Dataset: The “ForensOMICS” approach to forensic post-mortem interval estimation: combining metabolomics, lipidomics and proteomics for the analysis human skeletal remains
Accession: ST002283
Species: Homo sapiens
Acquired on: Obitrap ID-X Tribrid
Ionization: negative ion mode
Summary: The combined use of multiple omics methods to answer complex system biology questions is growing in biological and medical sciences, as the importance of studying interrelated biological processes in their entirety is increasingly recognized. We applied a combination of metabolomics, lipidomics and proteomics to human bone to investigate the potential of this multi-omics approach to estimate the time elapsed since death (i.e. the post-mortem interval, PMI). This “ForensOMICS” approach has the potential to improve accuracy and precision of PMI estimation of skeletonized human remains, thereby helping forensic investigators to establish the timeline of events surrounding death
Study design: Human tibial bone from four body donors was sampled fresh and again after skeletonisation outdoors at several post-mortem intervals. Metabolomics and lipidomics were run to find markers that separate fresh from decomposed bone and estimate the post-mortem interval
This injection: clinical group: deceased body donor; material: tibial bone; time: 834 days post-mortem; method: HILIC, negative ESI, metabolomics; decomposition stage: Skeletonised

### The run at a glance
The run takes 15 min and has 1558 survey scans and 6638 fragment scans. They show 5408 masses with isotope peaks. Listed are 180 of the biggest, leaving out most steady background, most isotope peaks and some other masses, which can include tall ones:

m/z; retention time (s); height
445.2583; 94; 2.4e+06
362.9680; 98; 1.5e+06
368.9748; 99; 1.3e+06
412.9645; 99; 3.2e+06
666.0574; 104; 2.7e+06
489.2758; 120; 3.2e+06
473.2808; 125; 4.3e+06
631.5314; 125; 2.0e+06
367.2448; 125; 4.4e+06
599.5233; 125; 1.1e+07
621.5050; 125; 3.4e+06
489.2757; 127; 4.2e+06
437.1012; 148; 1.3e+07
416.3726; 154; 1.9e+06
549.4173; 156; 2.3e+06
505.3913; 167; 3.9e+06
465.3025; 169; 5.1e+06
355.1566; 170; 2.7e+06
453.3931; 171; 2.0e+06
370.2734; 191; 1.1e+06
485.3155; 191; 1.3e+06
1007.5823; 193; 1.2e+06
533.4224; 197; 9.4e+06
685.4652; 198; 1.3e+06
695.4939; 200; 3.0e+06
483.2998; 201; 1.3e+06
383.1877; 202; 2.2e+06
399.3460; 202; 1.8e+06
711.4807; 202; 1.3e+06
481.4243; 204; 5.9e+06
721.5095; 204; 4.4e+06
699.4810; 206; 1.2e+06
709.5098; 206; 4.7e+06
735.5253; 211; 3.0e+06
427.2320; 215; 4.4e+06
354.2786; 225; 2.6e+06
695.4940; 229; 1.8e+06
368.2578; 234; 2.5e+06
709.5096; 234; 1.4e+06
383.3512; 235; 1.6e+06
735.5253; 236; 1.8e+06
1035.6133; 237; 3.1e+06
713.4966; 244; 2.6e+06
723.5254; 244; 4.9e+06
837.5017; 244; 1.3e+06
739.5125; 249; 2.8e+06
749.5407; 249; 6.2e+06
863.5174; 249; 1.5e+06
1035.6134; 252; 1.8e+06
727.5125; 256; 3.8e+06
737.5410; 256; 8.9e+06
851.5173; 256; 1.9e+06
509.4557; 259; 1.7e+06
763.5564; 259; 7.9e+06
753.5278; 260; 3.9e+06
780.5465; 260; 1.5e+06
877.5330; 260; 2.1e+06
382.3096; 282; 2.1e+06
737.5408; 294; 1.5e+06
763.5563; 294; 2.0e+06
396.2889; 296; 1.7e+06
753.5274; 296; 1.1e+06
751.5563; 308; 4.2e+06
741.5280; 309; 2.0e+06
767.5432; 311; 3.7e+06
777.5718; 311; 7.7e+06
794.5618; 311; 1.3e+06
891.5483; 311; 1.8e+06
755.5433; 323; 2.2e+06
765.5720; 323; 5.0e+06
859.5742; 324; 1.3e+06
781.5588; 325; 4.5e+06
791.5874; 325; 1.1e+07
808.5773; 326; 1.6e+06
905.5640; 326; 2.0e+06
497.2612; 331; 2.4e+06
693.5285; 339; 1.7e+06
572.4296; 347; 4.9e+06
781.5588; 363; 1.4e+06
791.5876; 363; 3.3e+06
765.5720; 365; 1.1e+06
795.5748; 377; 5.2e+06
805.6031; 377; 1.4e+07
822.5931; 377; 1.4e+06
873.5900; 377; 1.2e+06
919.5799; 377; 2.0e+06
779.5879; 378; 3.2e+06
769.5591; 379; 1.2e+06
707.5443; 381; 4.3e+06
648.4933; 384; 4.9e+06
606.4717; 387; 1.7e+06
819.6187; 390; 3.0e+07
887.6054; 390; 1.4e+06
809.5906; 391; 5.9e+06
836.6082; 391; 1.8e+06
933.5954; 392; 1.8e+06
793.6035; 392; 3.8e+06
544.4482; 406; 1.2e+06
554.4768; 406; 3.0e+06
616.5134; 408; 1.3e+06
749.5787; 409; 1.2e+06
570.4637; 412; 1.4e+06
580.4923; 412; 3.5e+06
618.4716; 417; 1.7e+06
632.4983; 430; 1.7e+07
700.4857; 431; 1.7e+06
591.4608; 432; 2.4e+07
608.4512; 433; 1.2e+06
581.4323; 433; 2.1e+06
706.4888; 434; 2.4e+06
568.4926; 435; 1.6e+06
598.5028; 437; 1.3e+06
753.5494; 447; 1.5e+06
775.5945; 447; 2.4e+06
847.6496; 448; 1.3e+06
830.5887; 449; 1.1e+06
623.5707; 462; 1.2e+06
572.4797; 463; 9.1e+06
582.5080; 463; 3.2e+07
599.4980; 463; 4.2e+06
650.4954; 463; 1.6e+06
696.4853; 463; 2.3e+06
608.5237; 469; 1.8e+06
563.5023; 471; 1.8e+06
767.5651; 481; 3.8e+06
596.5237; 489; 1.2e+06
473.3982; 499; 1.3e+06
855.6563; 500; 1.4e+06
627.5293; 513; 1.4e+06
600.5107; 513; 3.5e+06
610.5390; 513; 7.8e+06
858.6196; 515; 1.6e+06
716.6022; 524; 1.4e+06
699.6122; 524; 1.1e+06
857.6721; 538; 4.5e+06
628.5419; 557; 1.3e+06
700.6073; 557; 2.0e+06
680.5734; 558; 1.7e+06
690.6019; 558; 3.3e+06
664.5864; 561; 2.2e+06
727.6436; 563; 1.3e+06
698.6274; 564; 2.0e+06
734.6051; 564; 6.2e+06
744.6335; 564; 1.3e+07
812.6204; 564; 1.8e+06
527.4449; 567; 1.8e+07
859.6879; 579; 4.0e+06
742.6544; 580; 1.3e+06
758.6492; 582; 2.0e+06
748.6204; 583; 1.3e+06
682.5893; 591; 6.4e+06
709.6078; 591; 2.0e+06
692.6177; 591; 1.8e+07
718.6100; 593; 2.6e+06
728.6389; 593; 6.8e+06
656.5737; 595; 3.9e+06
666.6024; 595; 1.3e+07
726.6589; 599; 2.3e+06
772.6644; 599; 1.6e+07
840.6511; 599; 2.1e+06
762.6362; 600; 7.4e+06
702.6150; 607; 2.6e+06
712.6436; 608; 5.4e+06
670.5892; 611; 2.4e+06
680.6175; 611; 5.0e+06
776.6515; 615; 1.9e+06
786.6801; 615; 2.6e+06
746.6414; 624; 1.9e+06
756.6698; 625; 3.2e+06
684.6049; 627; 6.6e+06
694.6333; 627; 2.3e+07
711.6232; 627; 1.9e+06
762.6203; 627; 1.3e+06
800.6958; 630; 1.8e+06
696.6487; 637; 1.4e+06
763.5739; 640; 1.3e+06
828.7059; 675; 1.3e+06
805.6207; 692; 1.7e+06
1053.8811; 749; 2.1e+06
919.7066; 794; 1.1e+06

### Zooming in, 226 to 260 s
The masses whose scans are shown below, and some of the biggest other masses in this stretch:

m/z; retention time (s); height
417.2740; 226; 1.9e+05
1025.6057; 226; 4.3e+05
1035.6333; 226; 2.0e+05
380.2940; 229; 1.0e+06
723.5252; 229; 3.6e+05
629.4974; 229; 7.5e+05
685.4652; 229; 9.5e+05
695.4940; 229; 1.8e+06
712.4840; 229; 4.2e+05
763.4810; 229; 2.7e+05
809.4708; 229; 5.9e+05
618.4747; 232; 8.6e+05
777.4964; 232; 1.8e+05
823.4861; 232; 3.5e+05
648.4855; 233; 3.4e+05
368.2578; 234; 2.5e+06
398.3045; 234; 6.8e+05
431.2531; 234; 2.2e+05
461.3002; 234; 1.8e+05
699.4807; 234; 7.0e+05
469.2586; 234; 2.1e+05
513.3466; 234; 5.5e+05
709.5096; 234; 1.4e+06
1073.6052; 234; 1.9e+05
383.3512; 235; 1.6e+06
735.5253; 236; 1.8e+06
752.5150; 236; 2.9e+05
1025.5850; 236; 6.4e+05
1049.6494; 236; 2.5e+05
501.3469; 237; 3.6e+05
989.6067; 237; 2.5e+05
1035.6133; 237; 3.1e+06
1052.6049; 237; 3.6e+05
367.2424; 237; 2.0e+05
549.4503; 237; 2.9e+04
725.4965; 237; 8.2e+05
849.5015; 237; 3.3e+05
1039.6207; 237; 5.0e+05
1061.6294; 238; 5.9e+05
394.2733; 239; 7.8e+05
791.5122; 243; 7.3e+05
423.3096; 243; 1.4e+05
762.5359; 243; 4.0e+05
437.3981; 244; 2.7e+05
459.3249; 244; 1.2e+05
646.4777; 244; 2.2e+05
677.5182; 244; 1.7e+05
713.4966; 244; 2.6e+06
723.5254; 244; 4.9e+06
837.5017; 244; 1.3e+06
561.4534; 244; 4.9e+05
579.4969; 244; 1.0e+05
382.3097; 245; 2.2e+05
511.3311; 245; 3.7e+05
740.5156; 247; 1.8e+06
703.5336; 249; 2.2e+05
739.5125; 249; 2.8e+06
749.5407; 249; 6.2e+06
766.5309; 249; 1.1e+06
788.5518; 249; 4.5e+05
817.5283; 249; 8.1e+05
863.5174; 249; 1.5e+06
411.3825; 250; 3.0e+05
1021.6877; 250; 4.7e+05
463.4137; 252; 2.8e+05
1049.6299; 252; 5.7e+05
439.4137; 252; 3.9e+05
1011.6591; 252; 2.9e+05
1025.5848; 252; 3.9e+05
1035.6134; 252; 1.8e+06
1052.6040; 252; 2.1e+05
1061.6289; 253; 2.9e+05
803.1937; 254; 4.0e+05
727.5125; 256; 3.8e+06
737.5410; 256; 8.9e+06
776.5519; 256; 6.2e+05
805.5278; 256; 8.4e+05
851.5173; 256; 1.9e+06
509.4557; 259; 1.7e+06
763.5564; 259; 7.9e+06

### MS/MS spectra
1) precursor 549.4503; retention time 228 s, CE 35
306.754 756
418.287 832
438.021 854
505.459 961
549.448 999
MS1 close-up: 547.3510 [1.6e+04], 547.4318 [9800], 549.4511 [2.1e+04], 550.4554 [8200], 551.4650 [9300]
Best ion formula, uncertain: C34H61O5-.

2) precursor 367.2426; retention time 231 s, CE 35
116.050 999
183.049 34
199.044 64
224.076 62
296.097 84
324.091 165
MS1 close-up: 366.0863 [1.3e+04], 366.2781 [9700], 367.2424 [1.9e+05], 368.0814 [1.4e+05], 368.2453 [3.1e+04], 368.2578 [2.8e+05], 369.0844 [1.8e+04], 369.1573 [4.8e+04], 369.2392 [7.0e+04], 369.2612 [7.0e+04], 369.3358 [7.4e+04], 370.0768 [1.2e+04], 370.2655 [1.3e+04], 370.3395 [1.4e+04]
Ranked ion formulas (unconfirmed): C20H35N2O2S-, score 0.27. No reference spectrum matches.

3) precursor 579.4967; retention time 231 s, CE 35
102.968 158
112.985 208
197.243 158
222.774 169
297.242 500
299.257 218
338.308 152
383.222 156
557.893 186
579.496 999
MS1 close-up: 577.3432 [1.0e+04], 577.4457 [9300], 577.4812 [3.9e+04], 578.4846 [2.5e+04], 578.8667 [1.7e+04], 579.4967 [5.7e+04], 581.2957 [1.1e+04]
Best ion formula, uncertain: C36H67O5-.

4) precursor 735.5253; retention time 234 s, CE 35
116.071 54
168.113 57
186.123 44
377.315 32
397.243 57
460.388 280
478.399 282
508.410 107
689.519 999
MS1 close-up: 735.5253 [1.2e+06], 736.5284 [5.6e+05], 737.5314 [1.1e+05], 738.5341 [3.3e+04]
Neutral losses: CH2O2 to 689.519. Ranked ion formulas (unconfirmed): C40H71N4O8-, score 0.18. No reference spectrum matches.

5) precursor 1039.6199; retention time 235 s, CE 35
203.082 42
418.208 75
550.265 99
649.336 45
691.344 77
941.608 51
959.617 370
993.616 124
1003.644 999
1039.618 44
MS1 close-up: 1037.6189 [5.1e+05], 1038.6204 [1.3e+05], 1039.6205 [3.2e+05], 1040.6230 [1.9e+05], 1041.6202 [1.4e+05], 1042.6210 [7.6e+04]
Neutral losses: HCl to 1003.644, CH2O2 to 993.616. Formula: undetermined. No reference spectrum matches.

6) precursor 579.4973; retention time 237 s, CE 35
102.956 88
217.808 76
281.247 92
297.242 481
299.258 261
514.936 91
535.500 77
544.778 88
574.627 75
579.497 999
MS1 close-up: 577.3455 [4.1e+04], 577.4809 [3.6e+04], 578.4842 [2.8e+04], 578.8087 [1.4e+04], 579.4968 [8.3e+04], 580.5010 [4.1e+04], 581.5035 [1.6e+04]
C36H67O5-; most likely C36H68O5 as [M-H]-. No structure assigned. Confidence 0.74. Class: Fatty Acyls.
Structure candidates for C36H68O5 [M-H]-, most likely first:
- 12-[(Z,12R)-12-hydroxyoctadec-9-enoyl]oxyoctadecanoic acid, CCCCCCC(O)CC=CCCCCCCCC(=O)OC(CCCCCC)CCCCCCCCCCC(=O)O (0.30)
- 12-(12-hydroxyoctadecanoyloxy)octadec-9-enoic acid, CCCCCCC(O)CCCCCCCCCCC(=O)OC(CC=CCCCCCCCC(=O)O)CCCCCC (0.12)
- 10-[(E)-17-carboxyheptadec-6-en-9-yl]oxyoctadecanoic acid, CCCCCC=CCC(CCCCCCCCC(=O)O)OC(CCCCCCCC)CCCCCCCCC(=O)O (0.08)
- none of these (0.50)
Annotated peaks:
- 281.247 C18H33O2-
- 297.242 C18H33O3-
- 299.258 C18H35O3-
- 579.497 precursor

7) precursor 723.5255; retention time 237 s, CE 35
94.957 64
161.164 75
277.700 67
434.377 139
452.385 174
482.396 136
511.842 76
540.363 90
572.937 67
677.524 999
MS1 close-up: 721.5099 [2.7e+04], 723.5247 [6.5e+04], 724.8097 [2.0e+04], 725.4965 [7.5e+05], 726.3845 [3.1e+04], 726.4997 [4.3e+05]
Best ion formula, uncertain: C39H71N4O8-. Confidence 0.61.
Annotated peaks:
- 161.164 C8H21N2O-
- 434.377 C26H48N3O2-
- 540.363 C28H50N3O7-
- 677.524 C38H69N4O6-

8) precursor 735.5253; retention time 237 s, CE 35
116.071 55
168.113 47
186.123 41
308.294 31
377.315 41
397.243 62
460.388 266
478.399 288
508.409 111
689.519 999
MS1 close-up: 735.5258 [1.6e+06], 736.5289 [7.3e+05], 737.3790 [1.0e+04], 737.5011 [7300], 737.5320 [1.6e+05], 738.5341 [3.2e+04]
Neutral losses: CH2O2 to 689.519. Ranked ion formulas (unconfirmed): C40H71N4O8-, score 0.19. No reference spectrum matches.

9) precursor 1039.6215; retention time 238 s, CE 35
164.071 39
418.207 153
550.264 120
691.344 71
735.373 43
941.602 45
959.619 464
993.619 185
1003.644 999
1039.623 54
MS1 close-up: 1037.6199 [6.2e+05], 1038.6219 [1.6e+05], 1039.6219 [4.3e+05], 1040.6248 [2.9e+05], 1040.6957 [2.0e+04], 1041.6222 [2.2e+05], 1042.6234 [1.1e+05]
Neutral losses: HCl to 1003.644, CH2O2 to 993.619. Formula: undetermined. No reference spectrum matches.

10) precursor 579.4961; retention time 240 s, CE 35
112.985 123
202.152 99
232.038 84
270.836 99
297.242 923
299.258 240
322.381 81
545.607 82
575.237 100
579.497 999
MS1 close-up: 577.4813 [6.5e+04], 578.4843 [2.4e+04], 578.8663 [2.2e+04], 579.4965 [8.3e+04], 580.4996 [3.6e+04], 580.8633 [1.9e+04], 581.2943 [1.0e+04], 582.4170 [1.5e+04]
Best ion formula, uncertain: C36H67O5-. This scan alone may not settle the call. Confidence 0.78.
Structure candidates for C36H68O5 [M-H]-, most likely first:
- 10-[(E)-17-carboxyheptadec-6-en-9-yl]oxyoctadecanoic acid, CCCCCC=CCC(CCCCCCCCC(=O)O)OC(CCCCCCCC)CCCCCCCCC(=O)O (0.09)
- 12-[(Z,12R)-12-hydroxyoctadec-9-enoyl]oxyoctadecanoic acid, CCCCCCC(O)CC=CCCCCCCCC(=O)OC(CCCCCC)CCCCCCCCCCC(=O)O (0.06)
- 18-[(12R)-12-hydroxyoctadec-9-enoyl]oxyoctadecanoic acid, CCCCCCC(O)CC=CCCCCCCCC(=O)OCCCCCCCCCCCCCCCCCC(=O)O (0.03)
- none of these (0.82)
Annotated peaks:
- 297.242 C18H33O3-
- 299.258 C18H35O3-
- 579.497 precursor

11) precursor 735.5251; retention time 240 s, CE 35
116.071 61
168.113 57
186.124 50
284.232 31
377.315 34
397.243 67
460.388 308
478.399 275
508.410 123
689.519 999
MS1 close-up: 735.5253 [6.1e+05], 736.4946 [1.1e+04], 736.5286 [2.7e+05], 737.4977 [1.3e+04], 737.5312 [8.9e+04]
Neutral losses: CH2O2 to 689.519. Ranked ion formulas (unconfirmed): C40H71N4O8-, score 0.16. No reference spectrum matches.

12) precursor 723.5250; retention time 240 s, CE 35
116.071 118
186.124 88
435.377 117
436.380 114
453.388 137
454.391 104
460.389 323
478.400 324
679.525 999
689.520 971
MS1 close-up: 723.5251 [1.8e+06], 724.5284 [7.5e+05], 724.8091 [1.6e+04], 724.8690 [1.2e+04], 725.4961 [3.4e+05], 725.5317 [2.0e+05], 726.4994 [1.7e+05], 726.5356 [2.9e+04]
Ranked ion formulas (unconfirmed): C39H71N4O8-, score 0.12. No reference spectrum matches.

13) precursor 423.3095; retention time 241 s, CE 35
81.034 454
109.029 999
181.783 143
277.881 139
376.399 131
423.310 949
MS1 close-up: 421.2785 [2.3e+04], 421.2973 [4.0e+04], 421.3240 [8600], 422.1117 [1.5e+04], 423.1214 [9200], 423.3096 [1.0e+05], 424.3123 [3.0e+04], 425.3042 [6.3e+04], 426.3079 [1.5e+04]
Best ion formula, uncertain: C25H43O5-. Confidence 0.51.
Annotated peaks:
- 81.034 C5H5O-
- 109.029 C6H5O2-
- 423.310 precursor

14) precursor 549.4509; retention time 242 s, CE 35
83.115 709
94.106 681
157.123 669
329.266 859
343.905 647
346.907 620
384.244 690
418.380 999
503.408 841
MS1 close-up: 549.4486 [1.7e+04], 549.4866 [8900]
Best ion formula, uncertain: C34H61O5-. This scan alone may not settle the call. Confidence 0.82.
Annotated peaks:
- 157.123 C9H17O2-
- 329.266 C19H37O4-
- 503.408 C32H55O4-

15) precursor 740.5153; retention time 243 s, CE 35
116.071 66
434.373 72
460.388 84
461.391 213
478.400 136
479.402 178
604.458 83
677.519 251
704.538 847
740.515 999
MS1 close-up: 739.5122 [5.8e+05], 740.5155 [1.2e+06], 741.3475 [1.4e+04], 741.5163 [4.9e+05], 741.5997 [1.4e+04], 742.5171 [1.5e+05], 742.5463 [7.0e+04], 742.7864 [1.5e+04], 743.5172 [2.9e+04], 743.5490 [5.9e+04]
Neutral losses: HCl to 704.538. Formula: undetermined. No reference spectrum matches.

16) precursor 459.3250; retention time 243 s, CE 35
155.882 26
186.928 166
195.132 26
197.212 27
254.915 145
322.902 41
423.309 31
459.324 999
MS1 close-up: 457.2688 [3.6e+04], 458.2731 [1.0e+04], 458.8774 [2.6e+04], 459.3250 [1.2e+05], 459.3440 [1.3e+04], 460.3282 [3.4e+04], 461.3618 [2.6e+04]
Best ion formula, uncertain: C32H43O2-. Another ion of the same compound would help confirm this.

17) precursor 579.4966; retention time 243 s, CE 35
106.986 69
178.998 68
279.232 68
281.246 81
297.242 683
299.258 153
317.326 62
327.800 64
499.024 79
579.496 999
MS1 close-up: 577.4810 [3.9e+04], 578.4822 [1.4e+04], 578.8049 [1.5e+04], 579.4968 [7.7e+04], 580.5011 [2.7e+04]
C36H67O5-; most likely C36H68O5 as [M-H]-. No structure assigned. Confidence 0.78. Class: Fatty Acyls.
Structure candidates for C36H68O5 [M-H]-, most likely first:
- 12-[(Z,12R)-12-hydroxyoctadec-9-enoyl]oxyoctadecanoic acid, CCCCCCC(O)CC=CCCCCCCCC(=O)OC(CCCCCC)CCCCCCCCCCC(=O)O (0.06)
- 10-[(E)-17-carboxyheptadec-6-en-9-yl]oxyoctadecanoic acid, CCCCCC=CCC(CCCCCCCCC(=O)O)OC(CCCCCCCC)CCCCCCCCC(=O)O (0.04)
- none of these (0.90)
Annotated peaks:
- 279.232 C18H31O2-
- 281.246 C18H33O2-
- 297.242 C18H33O3-
- 299.258 C18H35O3-
- 579.496 precursor

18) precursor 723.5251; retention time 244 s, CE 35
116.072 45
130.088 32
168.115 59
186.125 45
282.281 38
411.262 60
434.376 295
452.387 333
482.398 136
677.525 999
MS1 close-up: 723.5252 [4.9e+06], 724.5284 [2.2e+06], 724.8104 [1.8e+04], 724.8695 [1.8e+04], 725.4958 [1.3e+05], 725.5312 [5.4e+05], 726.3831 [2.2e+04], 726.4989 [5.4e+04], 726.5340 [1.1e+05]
Best ion formula, uncertain: C39H71N4O8-. Confidence 0.61.
Annotated peaks:
- 116.072 C5H10NO2-
- 168.115 C8H14N3O-
- 186.125 C8H16N3O2-
- 411.262 C20H35N4O5-
- 434.376 C26H48N3O2-
- 677.525 C38H69N4O6-

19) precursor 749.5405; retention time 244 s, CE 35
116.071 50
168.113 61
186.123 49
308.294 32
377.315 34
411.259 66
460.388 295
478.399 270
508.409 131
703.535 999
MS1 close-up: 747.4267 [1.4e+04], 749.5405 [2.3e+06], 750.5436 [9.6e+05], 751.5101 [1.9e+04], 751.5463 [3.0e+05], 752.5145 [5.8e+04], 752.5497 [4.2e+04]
Best ion formula, uncertain: C41H73N4O8-. Confidence 0.55.
Annotated peaks:
- 116.071 C5H10NO2-
- 168.113 C8H14N3O-
- 186.123 C8H16N3O2-
- 411.259 C20H35N4O5-
- 460.388 C28H50N3O2-
- 703.535 C40H71N4O6-

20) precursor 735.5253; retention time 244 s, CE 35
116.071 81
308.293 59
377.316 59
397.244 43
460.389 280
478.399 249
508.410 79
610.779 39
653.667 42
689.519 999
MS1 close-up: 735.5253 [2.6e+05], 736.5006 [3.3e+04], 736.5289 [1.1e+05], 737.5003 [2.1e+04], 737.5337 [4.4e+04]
Neutral losses: CH2O2 to 689.519. Ranked ion formulas (unconfirmed): C40H71N4O8-, score 0.34. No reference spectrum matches.

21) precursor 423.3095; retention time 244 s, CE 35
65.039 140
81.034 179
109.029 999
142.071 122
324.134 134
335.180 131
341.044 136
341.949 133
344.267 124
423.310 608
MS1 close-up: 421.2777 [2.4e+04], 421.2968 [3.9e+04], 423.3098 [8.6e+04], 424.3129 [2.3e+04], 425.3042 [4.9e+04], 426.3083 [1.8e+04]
Best ion formula, uncertain: C25H43O5-. This scan alone may not settle the call. Confidence 0.70.
Annotated peaks:
- 65.039 C5H5-
- 81.034 C5H5O-
- 109.029 C6H5O2-
- 423.310 precursor

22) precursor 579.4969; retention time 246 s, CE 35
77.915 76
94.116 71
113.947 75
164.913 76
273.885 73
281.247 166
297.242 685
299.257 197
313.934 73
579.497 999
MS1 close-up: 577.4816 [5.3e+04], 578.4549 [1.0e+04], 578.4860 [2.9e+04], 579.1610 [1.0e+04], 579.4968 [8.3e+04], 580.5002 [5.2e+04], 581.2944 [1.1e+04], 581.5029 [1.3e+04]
Best ion formula, uncertain: C36H67O5-. This scan alone may not settle the call. Confidence 0.77.
Annotated peaks:
- 281.247 C18H33O2-
- 297.242 C18H33O3-
- 299.257 C18H35O3-
- 579.497 precursor

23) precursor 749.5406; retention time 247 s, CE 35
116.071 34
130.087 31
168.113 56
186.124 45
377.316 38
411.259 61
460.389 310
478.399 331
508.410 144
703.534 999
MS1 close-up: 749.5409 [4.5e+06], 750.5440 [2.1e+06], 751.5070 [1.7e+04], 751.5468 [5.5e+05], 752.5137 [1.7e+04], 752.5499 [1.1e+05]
Best ion formula, uncertain: C41H73N4O8-. Confidence 0.55.
Annotated peaks:
- 168.113 C8H14N3O-
- 186.124 C8H16N3O2-
- 411.259 C20H35N4O5-
- 460.389 C28H50N3O2-
- 703.534 C40H71N4O6-

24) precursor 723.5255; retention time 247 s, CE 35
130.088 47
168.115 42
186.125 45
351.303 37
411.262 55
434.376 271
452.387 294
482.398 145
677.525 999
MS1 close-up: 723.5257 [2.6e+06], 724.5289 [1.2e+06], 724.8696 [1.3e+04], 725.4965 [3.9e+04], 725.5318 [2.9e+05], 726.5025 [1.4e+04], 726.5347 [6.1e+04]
Best ion formula, uncertain: C39H71N4O8-. Confidence 0.61.
Annotated peaks:
- 130.088 C6H12NO2-
- 168.115 C8H14N3O-
- 186.125 C8H16N3O2-
- 411.262 C20H35N4O5-
- 434.376 C26H48N3O2-
- 677.525 C38H69N4O6-

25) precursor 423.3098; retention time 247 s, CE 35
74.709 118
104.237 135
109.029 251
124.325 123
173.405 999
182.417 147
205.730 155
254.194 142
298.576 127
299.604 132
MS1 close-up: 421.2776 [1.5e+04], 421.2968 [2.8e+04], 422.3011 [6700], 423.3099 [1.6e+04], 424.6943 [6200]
Best ion formula, uncertain: C25H43O5-. This scan alone may not settle the call. Much of the strong signal is not assigned to this ion.

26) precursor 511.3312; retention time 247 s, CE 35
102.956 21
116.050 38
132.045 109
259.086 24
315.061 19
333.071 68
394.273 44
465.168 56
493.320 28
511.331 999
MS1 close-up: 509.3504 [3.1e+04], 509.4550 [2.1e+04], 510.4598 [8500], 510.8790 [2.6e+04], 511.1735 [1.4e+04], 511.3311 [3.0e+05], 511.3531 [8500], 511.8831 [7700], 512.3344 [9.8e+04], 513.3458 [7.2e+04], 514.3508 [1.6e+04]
Best ion formula, uncertain: C34H43N2O2-. Confidence 0.54.
Annotated peaks:
- 116.050 C8H6N-
- 132.045 C8H6NO-
- 259.086 C17H11N2O-
- 394.273 C26H36NO2-
- 493.320 C34H41N2O-
- 511.331 precursor

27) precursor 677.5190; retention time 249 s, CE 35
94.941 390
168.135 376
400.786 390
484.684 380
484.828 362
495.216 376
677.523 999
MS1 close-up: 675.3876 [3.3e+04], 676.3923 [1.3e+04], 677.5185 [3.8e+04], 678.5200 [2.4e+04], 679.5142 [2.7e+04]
Appears at about the same time as scan 7, and the two masses fit one molecule, C38H70N4O6, as [M+HCOO]- there and [M-H]- here. Going by this scan only: Reads as inorganic or metal-containing ion. Confidence 0.65.

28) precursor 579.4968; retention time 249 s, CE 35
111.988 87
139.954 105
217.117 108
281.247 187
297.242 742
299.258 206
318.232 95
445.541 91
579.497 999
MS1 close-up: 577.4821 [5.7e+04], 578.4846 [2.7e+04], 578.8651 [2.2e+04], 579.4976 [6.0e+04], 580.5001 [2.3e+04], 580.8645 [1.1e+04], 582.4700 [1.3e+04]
Best ion formula, uncertain: C36H67O5-. Confidence 0.81. Class: Fatty Acyls.
Annotated peaks:
- 281.247 C18H33O2-
- 297.242 C18H33O3-
- 299.258 C18H35O3-
- 579.497 precursor

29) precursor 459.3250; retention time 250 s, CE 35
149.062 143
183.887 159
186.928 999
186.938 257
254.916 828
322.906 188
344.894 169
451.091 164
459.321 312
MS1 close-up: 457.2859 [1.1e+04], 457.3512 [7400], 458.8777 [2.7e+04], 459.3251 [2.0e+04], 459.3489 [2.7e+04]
Best ion formula, uncertain: C32H43O2-. Another ion of the same compound would help confirm this. Much of the strong signal is not assigned to this ion. The spectrum may be mixed.

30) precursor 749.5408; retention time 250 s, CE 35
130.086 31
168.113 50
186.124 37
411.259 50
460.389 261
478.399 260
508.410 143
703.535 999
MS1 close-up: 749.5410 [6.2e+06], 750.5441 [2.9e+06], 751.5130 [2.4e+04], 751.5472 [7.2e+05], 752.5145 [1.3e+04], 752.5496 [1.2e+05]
Best ion formula, uncertain: C41H73N4O8-. Confidence 0.55.
Annotated peaks:
- 168.113 C8H14N3O-
- 411.259 C20H35N4O5-
- 460.389 C28H50N3O2-
- 703.535 C40H71N4O6-

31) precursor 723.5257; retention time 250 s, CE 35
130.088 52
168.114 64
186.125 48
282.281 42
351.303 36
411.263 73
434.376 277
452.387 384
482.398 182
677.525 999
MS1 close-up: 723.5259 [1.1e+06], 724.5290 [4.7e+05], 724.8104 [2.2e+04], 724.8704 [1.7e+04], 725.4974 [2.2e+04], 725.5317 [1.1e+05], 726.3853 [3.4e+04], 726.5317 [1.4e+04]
Best ion formula, uncertain: C39H71N4O8-. Confidence 0.61.
Annotated peaks:
- 130.088 C6H12NO2-
- 168.114 C8H14N3O-
- 186.125 C8H16N3O2-
- 282.281 C18H36NO-
- 411.263 C20H35N4O5-
- 434.376 C26H48N3O2-
- 677.525 C38H69N4O6-

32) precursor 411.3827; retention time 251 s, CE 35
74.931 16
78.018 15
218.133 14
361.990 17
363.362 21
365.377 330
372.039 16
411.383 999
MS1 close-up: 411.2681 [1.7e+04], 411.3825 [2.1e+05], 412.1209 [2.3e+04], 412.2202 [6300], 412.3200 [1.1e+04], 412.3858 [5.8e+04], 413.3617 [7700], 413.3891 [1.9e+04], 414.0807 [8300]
Composition C26H51O3-; not identified further. Confidence 0.90.
Annotated peaks:
- 363.362 C25H47O-
- 365.377 C25H49O-
- 411.383 precursor

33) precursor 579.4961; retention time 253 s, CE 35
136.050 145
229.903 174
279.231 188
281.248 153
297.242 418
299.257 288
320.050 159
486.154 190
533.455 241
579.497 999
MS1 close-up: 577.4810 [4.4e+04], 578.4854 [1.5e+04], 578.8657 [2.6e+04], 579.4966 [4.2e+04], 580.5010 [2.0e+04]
Best ion formula, uncertain: C36H67O5-. Confidence 0.69.
Structure candidates for C36H68O5 [M-H]-, most likely first:
- 10-[(E)-17-carboxyheptadec-6-en-9-yl]oxyoctadecanoic acid, CCCCCC=CCC(CCCCCCCCC(=O)O)OC(CCCCCCCC)CCCCCCCCC(=O)O (0.22)
- 12-[(Z,12R)-12-hydroxyoctadec-9-enoyl]oxyoctadecanoic acid, CCCCCCC(O)CC=CCCCCCCCC(=O)OC(CCCCCC)CCCCCCCCCCC(=O)O (0.14)
- 12-(12-hydroxyoctadecanoyloxy)octadec-9-enoic acid, CCCCCCC(O)CCCCCCCCCCC(=O)OC(CC=CCCCCCCCC(=O)O)CCCCCC (0.10)
- [(E)-octadec-2-enoyl] 12-hydroxyoctadecaneperoxoate, CCCCCCCCCCCCCCCC=CC(=O)OOC(=O)CCCCCCCCCCC(O)CCCCCC (0.06)
- none of these (0.48)
Annotated peaks:
- 279.231 C18H31O2-
- 281.248 C18H33O2-
- 297.242 C18H33O3-
- 299.257 C18H35O3-
- 533.455 C34H61O4-
- 579.497 precursor

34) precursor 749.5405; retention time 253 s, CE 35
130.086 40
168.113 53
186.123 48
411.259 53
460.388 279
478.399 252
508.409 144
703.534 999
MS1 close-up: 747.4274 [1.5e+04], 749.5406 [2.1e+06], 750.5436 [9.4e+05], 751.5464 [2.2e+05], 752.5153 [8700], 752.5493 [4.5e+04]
Best ion formula, uncertain: C41H73N4O8-. Confidence 0.55.
Annotated peaks:
- 130.086 C6H12NO2-
- 168.113 C8H14N3O-
- 186.123 C8H16N3O2-
- 411.259 C20H35N4O5-
- 460.388 C28H50N3O2-
- 478.399 C28H52N3O3-
- 703.534 C40H71N4O6-

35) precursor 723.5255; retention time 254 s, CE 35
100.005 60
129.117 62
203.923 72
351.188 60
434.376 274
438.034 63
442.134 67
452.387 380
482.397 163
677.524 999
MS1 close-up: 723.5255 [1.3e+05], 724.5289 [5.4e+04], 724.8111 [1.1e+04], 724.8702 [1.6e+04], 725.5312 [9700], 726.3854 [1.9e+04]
Best ion formula, uncertain: C39H71N4O8-. Confidence 0.61.
Annotated peaks:
- 100.005 C3H2NO3-
- 434.376 C26H48N3O2-
- 677.524 C38H69N4O6-

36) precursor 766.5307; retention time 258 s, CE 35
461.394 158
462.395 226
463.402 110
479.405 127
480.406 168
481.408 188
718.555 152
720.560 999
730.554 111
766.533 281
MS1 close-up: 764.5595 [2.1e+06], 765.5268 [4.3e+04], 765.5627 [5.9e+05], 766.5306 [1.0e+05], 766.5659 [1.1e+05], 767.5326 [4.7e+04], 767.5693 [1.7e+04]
This mass peaks at the same time as that of scan 19, and the two masses fit one molecule, C40H72N4O6, as [M+HCOO]- there and [M+NO3]- here. From this scan alone: Formula: undetermined. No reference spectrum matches. The spectrum may be mixed.

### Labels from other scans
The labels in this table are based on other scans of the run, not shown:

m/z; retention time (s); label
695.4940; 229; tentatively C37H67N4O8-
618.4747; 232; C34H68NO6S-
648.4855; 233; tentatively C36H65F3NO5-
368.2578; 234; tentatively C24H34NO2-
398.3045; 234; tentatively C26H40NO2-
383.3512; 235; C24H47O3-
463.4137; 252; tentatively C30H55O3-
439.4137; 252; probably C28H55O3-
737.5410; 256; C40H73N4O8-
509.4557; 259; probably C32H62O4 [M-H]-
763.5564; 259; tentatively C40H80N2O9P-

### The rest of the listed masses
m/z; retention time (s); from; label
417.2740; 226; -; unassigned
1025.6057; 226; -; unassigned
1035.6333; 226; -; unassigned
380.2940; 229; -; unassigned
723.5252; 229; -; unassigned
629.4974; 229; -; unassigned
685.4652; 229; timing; probably [M+Cl]- of the molecule that gives 695.4940 (tentatively C36H66N4O6)
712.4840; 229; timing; probably [M+NO3]- of the molecule that gives 695.4940 (tentatively C36H66N4O6)
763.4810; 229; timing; probably [M+HCOO+HCOONa]- of the molecule that gives 695.4940 (tentatively C36H66N4O6)
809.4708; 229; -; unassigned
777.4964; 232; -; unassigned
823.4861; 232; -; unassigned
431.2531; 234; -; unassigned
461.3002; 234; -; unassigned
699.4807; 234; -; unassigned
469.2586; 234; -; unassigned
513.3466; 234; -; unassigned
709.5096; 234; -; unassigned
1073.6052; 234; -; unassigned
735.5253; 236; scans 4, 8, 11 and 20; unassigned
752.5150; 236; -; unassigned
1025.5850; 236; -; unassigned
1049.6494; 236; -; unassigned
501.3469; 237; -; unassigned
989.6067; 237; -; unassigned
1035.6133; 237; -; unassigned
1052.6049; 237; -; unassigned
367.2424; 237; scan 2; unassigned
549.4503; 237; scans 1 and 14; tentatively C34H61O5-
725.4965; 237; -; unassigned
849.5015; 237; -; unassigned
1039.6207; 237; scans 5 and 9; unassigned
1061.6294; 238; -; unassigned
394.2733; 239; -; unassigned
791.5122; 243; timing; probably [M+HCOO+HCOONa]- of the molecule that gives 723.5254 (tentatively C38H70N4O6)
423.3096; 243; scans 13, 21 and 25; tentatively C25H43O5-
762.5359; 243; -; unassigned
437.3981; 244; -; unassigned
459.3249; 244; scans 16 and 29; tentatively C32H43O2-
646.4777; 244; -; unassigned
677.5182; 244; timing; probably [M-H]- of the molecule that gives 723.5254 (tentatively C38H70N4O6)
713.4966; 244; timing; probably [M+Cl]- of the molecule that gives 723.5254 (tentatively C38H70N4O6)
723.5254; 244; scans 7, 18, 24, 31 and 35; tentatively C39H71N4O8-, which with 677.5182, 713.4966 and 791.5122 fits [M+HCOO]- of C38H70N4O6
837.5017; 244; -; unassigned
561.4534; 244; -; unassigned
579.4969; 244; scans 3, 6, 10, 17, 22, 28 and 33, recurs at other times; probably C36H68O5 [M-H]- (perhaps background, or a peak's tail)
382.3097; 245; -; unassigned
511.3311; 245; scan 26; tentatively C34H43N2O2-
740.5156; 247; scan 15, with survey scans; probably an isotope peak of 739.5125
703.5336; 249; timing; probably [M-H]- of the molecule that gives 749.5407 (tentatively C40H72N4O6)
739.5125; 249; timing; probably [M+Cl]- of the molecule that gives 749.5407 (tentatively C40H72N4O6)
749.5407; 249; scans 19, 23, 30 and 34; tentatively C41H73N4O8-, which with 703.5336, 739.5125, 766.5309 and 817.5283 fits [M+HCOO]- of C40H72N4O6
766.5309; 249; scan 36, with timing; probably [M+NO3]- of the molecule that gives 749.5407 (tentatively C40H72N4O6)
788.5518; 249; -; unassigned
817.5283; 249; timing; probably [M+HCOO+HCOONa]- of the molecule that gives 749.5407 (tentatively C40H72N4O6)
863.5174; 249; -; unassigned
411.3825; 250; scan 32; C26H51O3-
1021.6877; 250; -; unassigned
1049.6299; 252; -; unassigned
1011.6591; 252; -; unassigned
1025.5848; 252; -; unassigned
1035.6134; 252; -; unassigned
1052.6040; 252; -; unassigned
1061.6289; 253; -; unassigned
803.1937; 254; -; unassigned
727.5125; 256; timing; probably [M+Cl]- of the molecule that gives 737.5410 (C39H72N4O6)
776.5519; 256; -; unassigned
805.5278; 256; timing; probably [M+HCOO+HCOONa]- of the molecule that gives 737.5410 (C39H72N4O6)
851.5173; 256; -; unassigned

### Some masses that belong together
- At 229 s, 4 masses probably come from one molecule, C36H66N4O6: 695.4940 [M+HCOO]-, 685.4652 [M+Cl]-, 712.4840 [M+NO3]- and 763.4810 [M+HCOO+HCOONa]-.
- At 244 s, 4 masses probably come from one molecule, C38H70N4O6: 723.5254 [M+HCOO]-, 677.5182 [M-H]-, 713.4966 [M+Cl]- and 791.5122 [M+HCOO+HCOONa]-.
- At 249 s, 5 masses probably come from one molecule, C40H72N4O6: 749.5407 [M+HCOO]-, 703.5336 [M-H]-, 739.5125 [M+Cl]-, 766.5309 [M+NO3]- and 817.5283 [M+HCOO+HCOONa]-.
- At 256 s, 3 masses probably come from one molecule, C39H72N4O6: 737.5410 [M+HCOO]-, 727.5125 [M+Cl]- and 805.5278 [M+HCOO+HCOONa]-.